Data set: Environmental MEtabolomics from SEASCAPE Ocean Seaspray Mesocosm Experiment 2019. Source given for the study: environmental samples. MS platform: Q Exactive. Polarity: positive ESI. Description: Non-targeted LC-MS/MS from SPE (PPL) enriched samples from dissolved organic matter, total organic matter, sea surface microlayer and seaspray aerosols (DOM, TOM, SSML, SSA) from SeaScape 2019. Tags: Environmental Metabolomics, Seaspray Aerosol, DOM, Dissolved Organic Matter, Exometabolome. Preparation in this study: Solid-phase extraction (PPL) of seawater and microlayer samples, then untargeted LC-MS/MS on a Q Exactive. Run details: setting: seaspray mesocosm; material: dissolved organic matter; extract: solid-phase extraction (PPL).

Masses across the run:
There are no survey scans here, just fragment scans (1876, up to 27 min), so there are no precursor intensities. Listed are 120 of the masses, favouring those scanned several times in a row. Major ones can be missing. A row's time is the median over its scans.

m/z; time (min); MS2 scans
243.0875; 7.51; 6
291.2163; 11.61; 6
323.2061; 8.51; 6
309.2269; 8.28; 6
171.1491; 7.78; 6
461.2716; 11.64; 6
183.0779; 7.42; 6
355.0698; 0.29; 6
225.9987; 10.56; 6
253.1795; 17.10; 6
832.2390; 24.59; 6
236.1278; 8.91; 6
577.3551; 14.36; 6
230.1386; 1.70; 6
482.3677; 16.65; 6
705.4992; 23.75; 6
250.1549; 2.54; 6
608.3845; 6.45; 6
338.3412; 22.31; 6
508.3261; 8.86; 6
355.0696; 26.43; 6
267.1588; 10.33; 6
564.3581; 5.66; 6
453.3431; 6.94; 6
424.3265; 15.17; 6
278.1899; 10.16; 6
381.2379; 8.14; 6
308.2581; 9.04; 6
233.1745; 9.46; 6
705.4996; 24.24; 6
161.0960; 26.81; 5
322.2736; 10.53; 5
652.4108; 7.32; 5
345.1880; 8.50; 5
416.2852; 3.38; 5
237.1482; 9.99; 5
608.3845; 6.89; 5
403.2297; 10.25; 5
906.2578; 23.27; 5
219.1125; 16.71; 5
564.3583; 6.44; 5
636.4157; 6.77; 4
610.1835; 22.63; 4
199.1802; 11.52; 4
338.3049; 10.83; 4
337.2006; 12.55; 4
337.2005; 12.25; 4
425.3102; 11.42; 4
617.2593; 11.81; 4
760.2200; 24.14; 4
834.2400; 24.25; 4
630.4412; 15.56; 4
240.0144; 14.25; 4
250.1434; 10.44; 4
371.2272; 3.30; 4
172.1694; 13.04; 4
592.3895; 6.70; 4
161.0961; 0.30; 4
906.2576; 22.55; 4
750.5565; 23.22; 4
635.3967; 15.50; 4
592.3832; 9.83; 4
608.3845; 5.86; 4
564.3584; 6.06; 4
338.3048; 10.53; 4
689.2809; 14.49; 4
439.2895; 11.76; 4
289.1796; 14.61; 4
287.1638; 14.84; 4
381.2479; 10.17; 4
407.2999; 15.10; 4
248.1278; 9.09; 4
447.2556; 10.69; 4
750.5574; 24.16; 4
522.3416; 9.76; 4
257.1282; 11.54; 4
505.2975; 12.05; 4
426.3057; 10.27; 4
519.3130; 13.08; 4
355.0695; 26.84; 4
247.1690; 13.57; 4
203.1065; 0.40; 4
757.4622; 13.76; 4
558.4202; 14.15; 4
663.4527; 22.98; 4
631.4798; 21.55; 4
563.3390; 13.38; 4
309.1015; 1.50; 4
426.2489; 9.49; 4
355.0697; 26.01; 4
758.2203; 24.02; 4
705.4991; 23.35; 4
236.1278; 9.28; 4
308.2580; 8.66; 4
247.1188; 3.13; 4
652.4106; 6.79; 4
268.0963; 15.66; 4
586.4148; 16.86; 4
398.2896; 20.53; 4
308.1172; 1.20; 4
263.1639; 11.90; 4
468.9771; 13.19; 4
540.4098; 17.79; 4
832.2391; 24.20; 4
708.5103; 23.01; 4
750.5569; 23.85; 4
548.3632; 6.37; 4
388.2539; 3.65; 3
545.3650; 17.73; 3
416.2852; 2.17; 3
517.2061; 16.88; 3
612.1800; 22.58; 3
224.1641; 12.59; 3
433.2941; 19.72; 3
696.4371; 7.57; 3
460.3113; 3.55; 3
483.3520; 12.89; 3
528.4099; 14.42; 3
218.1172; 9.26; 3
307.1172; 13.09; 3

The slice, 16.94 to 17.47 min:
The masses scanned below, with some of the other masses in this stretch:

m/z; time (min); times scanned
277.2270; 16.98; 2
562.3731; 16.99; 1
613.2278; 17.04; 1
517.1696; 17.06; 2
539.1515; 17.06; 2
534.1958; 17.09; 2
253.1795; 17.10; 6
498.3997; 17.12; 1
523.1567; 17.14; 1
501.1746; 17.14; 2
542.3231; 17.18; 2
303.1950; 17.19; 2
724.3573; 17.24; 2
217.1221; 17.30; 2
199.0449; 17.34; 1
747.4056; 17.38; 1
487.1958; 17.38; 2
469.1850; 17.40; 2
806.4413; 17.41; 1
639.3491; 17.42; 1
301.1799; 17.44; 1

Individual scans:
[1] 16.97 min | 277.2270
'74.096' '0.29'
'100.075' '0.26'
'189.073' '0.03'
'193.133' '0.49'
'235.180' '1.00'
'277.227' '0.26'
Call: Tentatively 3-[2,6-di(propan-2-yl)phenyl]-1,1-diethylurea, CCN(CC)C(=O)Nc1c(C(C)C)cccc1C(C)C (C17H28N2O, [M+H]+). Confidence 0.66.
Peak assignments: 277.227 C17H29N2O+ (precursor); 235.180 C14H23N2O+ (C3H6 lost); 193.133 C11H17N2O+ (C6H12 lost); 100.075 C5H10NO+; 74.096 C4H12N+
Structure candidates for C17H28N2O [M+H]+, most likely first: 3-[2,6-di(propan-2-yl)phenyl]-1,1-diethylurea, CCN(CC)C(=O)Nc1c(C(C)C)cccc1C(C)C: 66%; something else: 34%

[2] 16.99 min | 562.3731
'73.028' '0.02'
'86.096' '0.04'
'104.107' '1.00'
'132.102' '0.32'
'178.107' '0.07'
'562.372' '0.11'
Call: Tentative composition C32H52NO7+. Confidence 0.85.
Peak assignments: 562.372 C32H52NO7+ (precursor); 178.107 C7H16NO4+; 132.102 C6H14NO2+; 104.107 C5H14NO+

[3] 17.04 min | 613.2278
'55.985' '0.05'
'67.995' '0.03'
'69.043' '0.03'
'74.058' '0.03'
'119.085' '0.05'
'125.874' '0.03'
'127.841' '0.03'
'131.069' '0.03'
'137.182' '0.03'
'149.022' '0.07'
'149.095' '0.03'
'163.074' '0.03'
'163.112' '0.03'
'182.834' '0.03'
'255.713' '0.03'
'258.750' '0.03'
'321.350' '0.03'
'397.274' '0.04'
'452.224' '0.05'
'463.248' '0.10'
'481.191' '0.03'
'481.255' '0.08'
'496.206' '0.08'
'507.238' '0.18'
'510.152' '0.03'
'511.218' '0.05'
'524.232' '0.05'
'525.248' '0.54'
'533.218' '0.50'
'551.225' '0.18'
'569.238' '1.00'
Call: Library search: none. No confident formula. Neutral losses: CO2 to 569.238. Small ions: 119.085 C9H11+.

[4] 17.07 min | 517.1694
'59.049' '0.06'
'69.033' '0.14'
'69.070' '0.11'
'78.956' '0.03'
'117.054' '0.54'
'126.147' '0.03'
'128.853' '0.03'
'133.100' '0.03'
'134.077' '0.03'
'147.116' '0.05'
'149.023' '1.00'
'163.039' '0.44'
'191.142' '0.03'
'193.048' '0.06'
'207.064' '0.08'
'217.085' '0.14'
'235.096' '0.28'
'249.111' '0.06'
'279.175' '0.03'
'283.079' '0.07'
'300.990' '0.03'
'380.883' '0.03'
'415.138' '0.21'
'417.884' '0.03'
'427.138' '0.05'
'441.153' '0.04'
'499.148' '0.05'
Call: Likely formula C26H28O11 ([M+H]+, ion C26H29O11+). Confidence 0.84.
Peak assignments: 441.153 C24H25O8+ (C2H4O3 lost); 427.138 C23H23O8+ (C3H6O3 lost); 415.138 C22H23O8+; 249.111 C14H17O4+; 235.096 C13H15O4+; 217.085 C13H13O3+; 207.064 C11H11O4+; 163.039 C9H7O3+; 149.023 C8H5O3+; 147.116 C11H15+; 117.054 C5H9O3+; 69.070 C5H9+; 69.033 C4H5O+; 59.049 C3H7O+

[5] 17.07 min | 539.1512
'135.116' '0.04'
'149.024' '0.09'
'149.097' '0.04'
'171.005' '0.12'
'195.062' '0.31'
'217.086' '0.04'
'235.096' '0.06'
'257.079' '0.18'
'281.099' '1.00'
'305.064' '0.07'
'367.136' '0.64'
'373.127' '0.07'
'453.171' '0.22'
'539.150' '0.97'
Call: Comes out with scan 4, and the two masses fit one molecule, C26H28O11, as [M+H]+ there and [M+Na]+ here. That would make the ion C26H28NaO11+.
Peak assignments: 539.150 C26H28NaO11+ (precursor); 373.127 C20H21O7+; 305.064 C15H13O7+; 281.099 C12H18NaO6+; 257.079 C13H14NaO4+; 235.096 C13H15O4+; 195.062 C8H12NaO4+; 149.097 C10H13O+; 149.024 C8H5O3+
Structure candidates for C26H28O11 [M+Na]+, most likely first: O=C1OCCOCCOCCOC(=O)c2ccccc2C(=O)OCCOCCOC(=O)c2ccccc21 (in silico): 10%; something else: 90%

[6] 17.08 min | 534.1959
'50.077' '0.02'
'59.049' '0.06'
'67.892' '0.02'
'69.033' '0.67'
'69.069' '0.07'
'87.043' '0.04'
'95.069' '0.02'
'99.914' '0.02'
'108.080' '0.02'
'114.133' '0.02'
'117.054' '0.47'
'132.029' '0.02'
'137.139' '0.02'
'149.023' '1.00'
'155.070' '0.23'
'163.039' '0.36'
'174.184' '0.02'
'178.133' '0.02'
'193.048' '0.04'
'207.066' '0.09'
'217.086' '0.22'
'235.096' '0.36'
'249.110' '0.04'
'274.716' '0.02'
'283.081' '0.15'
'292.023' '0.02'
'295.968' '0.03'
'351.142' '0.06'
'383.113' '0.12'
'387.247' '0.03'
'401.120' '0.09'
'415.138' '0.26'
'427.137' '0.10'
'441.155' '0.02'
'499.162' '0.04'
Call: Comes out with scan 4, and the two masses fit one molecule, C26H28O11, as [M+H]+ there and [M+NH4]+ here. So this ion is probably C26H32NO11+.
Peak assignments: 427.137 C23H23O8+; 415.138 C22H23O8+; 383.113 C21H19O7+; 351.142 C18H23O7+; 283.081 C13H15O7+; 235.096 C13H15O4+; 217.086 C13H13O3+; 207.066 C11H11O4+; 163.039 C9H7O3+; 155.070 C8H11O3+; 149.023 C8H5O3+; 117.054 C5H9O3+; 69.069 C5H9+; 69.033 C4H5O+; 59.049 C3H7O+

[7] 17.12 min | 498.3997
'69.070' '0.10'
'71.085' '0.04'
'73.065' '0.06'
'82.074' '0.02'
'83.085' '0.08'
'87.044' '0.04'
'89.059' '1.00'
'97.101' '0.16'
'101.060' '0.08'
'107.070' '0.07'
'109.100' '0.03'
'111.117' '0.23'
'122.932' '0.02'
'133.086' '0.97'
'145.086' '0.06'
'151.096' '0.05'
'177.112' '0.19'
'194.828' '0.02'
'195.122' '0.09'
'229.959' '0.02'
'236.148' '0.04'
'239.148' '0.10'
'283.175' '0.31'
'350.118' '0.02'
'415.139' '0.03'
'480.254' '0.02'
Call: Tentative composition C25H56NO8+. Confidence 0.67.
Peak assignments: 283.175 C12H27O7+; 239.148 C10H23O6+; 195.122 C8H19O5+; 177.112 C8H17O4+; 151.096 C6H15O4+; 145.086 C7H13O3+; 133.086 C6H13O3+; 111.117 C8H15+; 107.070 C4H11O3+; 101.060 C5H9O2+; 97.101 C7H13+; 89.059 C4H9O2+; 83.085 C6H11+; 73.065 C4H9O+; 69.070 C5H9+
Structure candidates for C25H52O8 [M+NH4]+, most likely first: OCCCCCCCCCCCCCOCCOCCOCCOCCOCCOCCO (in silico): 9%; CCCCCCCCCCCC(O)COCCOCCOCCOCCOCCOCCO (in silico): 3%; something else: 88%

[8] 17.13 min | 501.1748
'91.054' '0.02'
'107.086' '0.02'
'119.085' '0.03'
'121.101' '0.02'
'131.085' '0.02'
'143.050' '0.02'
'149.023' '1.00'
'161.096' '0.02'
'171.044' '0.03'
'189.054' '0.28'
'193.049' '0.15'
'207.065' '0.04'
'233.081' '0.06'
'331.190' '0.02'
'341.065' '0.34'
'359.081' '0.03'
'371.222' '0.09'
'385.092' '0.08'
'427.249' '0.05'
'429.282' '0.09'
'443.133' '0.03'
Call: Likely formula C26H28O10 ([M+H]+, ion C26H29O10+). Confidence 0.82.
Peak assignments: 385.092 C20H17O8+; 341.065 C18H13O7+; 233.081 C13H13O4+; 193.049 C10H9O4+; 189.054 C11H9O3+; 149.023 C8H5O3+

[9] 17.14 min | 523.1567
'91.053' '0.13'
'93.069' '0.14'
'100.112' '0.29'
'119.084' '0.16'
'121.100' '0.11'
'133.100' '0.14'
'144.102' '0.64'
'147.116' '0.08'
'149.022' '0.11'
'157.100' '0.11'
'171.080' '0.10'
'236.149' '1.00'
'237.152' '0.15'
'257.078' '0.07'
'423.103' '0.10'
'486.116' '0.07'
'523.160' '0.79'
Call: Comes out with scan 8, and together they fit one molecule, C26H28O10, as [M+H]+ there and [M+Na]+ here. So this ion is probably C26H28NaO10+.

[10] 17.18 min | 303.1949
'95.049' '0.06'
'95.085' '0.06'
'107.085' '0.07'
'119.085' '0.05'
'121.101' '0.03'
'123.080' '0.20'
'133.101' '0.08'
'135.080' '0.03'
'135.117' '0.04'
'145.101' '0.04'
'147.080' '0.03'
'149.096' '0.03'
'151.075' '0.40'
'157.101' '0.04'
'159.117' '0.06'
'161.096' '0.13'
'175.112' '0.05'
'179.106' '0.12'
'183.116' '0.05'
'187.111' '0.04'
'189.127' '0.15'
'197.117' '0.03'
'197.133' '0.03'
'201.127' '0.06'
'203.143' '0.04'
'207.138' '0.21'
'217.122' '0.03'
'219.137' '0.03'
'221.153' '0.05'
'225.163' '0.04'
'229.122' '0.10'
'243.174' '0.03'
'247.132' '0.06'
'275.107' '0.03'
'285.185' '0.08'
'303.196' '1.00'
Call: Ion formula C19H27O3+; adduct and structure open. Confidence 1.00.
Peak assignments: 303.196 C19H27O3+ (precursor); 285.185 C19H25O2+ (H2O lost); 247.132 C15H19O3+ (C4H8 lost); 243.174 C17H23O+ (C2H4O2 lost); 229.122 C15H17O2+ (C4H10O lost); 225.163 C17H21+ (C2H6O3 lost); 221.153 C14H21O2+ (C5H6O lost); 219.137 C14H19O2+ (C5H8O lost); 217.122 C14H17O2+ (C5H10O lost); 207.138 C13H19O2+ (C6H8O lost); 203.143 C14H19O+; 201.127 C14H17O+; 197.133 C15H17+; 197.117 C11H17O3+; 189.127 C13H17O+; 187.111 C13H15O+; 183.116 C14H15+; 179.106 C11H15O2+; 175.112 C12H15O+; 161.096 C11H13O+; 159.117 C12H15+; 157.101 C12H13+; 151.075 C9H11O2+; 149.096 C10H13O+; 147.080 C10H11O+; 145.101 C11H13+; 135.117 C10H15+; 135.080 C9H11O+; 133.101 C10H13+; 123.080 C8H11O+; 121.101 C9H13+; 119.085 C9H11+; 107.085 C8H11+; 95.085 C7H11+; 95.049 C6H7O+

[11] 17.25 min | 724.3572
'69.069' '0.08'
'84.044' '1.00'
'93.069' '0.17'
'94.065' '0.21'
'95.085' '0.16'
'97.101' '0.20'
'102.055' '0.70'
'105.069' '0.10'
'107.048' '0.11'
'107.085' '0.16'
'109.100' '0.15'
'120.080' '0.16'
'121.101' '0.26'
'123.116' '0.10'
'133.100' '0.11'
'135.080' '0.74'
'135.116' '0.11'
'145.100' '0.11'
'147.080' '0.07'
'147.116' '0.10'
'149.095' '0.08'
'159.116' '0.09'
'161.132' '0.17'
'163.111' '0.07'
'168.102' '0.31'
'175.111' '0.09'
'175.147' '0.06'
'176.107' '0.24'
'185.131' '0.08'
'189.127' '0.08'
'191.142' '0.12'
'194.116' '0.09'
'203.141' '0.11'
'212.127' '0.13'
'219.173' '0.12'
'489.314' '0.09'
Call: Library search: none. No confident formula. Small ions: 168.102 C9H14NO2+, 163.111 C11H15O+, 135.080 C9H11O+, 121.101 C9H13+, 107.085 C8H11+, 102.055 C4H8NO2+, 97.101 C7H13+, 94.065 C6H8N+, 93.069 C7H9+, 84.044 C4H6NO+, 69.069 C5H9+. Often a marker: 84.044 (glutamate or glutamine fragment); isomers are possible.

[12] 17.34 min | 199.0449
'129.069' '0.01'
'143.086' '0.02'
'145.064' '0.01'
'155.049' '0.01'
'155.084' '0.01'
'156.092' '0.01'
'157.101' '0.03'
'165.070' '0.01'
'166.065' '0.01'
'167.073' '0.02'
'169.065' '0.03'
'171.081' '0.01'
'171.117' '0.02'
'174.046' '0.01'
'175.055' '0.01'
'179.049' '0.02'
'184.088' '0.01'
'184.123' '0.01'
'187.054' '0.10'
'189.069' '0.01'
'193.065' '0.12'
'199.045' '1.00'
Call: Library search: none. No confident formula.

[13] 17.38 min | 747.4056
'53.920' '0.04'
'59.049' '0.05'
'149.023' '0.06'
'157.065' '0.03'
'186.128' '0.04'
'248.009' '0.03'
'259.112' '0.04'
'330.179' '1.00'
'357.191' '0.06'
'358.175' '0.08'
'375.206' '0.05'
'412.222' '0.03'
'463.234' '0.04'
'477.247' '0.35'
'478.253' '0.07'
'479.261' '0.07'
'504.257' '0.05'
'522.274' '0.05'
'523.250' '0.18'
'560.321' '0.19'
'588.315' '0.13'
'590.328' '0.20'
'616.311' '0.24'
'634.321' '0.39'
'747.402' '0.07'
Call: Likely formula C38H56N6O8 ([M+Na]+, ion C38H56N6NaO8+). Confidence 0.82.
Peak assignments: 747.402 C38H56N6NaO8+ (precursor); 590.328 C28H47N4NaO8+•; 588.315 C31H43N5NaO5+; 375.206 C24H27N2O2+; 358.175 C19H24N3O4+; 330.179 C16H25N3NaO3+; 149.023 C8H5O3+; 59.049 C3H7O+

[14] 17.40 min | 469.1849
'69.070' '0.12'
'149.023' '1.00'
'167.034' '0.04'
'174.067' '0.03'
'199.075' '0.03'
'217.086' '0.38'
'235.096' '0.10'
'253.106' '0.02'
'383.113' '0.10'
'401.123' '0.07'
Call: Tentative composition C26H29O8+. Confidence 0.58.
Peak assignments: 401.123 C21H21O8+ (C5H8 lost); 383.113 C21H19O7+ (C5H10O lost); 235.096 C13H15O4+; 217.086 C13H13O3+; 167.034 C8H7O4+; 149.023 C8H5O3+; 69.070 C5H9+

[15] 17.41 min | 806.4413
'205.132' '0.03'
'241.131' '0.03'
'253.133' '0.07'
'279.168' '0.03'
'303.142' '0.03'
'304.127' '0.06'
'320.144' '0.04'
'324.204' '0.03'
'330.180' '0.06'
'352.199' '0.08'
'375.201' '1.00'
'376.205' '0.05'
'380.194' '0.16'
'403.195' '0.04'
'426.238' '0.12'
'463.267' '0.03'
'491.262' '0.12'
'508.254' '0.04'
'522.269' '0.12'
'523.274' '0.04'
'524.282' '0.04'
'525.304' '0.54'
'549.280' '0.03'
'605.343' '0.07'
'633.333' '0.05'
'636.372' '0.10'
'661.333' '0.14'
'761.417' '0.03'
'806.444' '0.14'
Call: Likely formula C40H61N7O9 ([M+Na]+, ion C40H61N7NaO9+). Confidence 0.73.
Peak assignments: 806.444 C40H61N7NaO9+ (precursor); 380.194 C20H27N3NaO3+; 352.199 C19H27N3NaO2+; 330.180 C18H24N3O3+; 304.127 C14H15N7Na+; 253.133 C16H17N2O+

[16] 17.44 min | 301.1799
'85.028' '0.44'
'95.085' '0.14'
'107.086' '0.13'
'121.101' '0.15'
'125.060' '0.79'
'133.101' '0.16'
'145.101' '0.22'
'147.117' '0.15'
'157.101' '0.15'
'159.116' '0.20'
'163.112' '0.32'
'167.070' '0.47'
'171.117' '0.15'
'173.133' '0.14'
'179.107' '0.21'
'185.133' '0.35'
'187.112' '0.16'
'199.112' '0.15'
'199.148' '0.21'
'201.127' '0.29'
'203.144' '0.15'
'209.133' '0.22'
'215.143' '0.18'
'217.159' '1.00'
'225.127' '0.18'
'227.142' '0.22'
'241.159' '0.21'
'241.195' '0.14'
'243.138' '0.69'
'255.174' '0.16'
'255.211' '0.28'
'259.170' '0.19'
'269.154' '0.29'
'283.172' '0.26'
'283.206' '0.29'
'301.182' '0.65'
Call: Ion formula C19H25O3+; adduct and structure open. Confidence 0.96.
Peak assignments: 301.182 C19H25O3+ (precursor); 269.154 C18H21O2+ (CH4O lost); 255.174 C18H23O+ (CH2O2 lost); 243.138 C16H19O2+ (C3H6O lost); 241.159 C17H21O+ (C2H4O2 lost); 227.142 C16H19O+ (C3H6O2 lost); 225.127 C16H17O+ (C3H8O2 lost); 217.159 C15H21O+ (C4H4O2 lost); 215.143 C15H19O+ (C4H6O2 lost); 209.133 C16H17+ (C3H8O3 lost); 201.127 C14H17O+; 199.148 C15H19+; 199.112 C14H15O+; 187.112 C13H15O+; 185.133 C14H17+; 179.107 C11H15O2+; 173.133 C13H17+; 171.117 C13H15+; 167.070 C9H11O3+; 163.112 C11H15O+; 159.116 C12H15+; 157.101 C12H13+; 147.117 C11H15+; 145.101 C11H13+; 133.101 C10H13+; 125.060 C7H9O2+; 121.101 C9H13+; 107.086 C8H11+; 95.085 C7H11+; 85.028 C4H5O2+

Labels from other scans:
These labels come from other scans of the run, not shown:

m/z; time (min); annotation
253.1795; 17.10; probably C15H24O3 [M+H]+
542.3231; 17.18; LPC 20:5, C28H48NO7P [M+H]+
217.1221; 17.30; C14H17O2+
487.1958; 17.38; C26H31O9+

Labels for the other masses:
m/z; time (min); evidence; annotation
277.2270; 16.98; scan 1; tentatively 3-[2,6-di(propan-2-yl)phenyl]-1,1-diethylurea, C17H28N2O [M+H]+
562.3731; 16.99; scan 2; tentatively C32H52NO7+
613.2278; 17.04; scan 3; unknown
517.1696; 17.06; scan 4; probably C26H28O11 [M+H]+
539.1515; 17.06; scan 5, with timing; probably [M+Na]+ of the molecule that gives 517.1696 (C26H28O11)
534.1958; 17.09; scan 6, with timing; probably [M+NH4]+ of the molecule that gives 517.1696 (C26H28O11)
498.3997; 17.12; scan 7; tentatively C25H56NO8+
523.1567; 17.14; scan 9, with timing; probably [M+Na]+ of the molecule that gives 501.1746 (C26H28O10)
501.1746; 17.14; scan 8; probably C26H28O10 [M+H]+
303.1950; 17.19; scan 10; C19H27O3+
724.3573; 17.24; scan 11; unknown
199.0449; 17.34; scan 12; unknown
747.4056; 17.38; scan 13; probably C38H56N6O8 [M+Na]+
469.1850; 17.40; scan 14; tentatively C26H29O8+
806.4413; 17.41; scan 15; probably C40H61N7O9 [M+Na]+
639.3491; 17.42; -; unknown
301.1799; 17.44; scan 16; C19H25O3+

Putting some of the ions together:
- At 17.06 min, 3 masses probably come from one molecule, C26H28O11: 517.1696 [M+H]+, 539.1515 [M+Na]+ and 534.1958 [M+NH4]+.
- At 17.14 min, 2 masses probably come from one molecule, C26H28O10: 501.1746 [M+H]+ and 523.1567 [M+Na]+.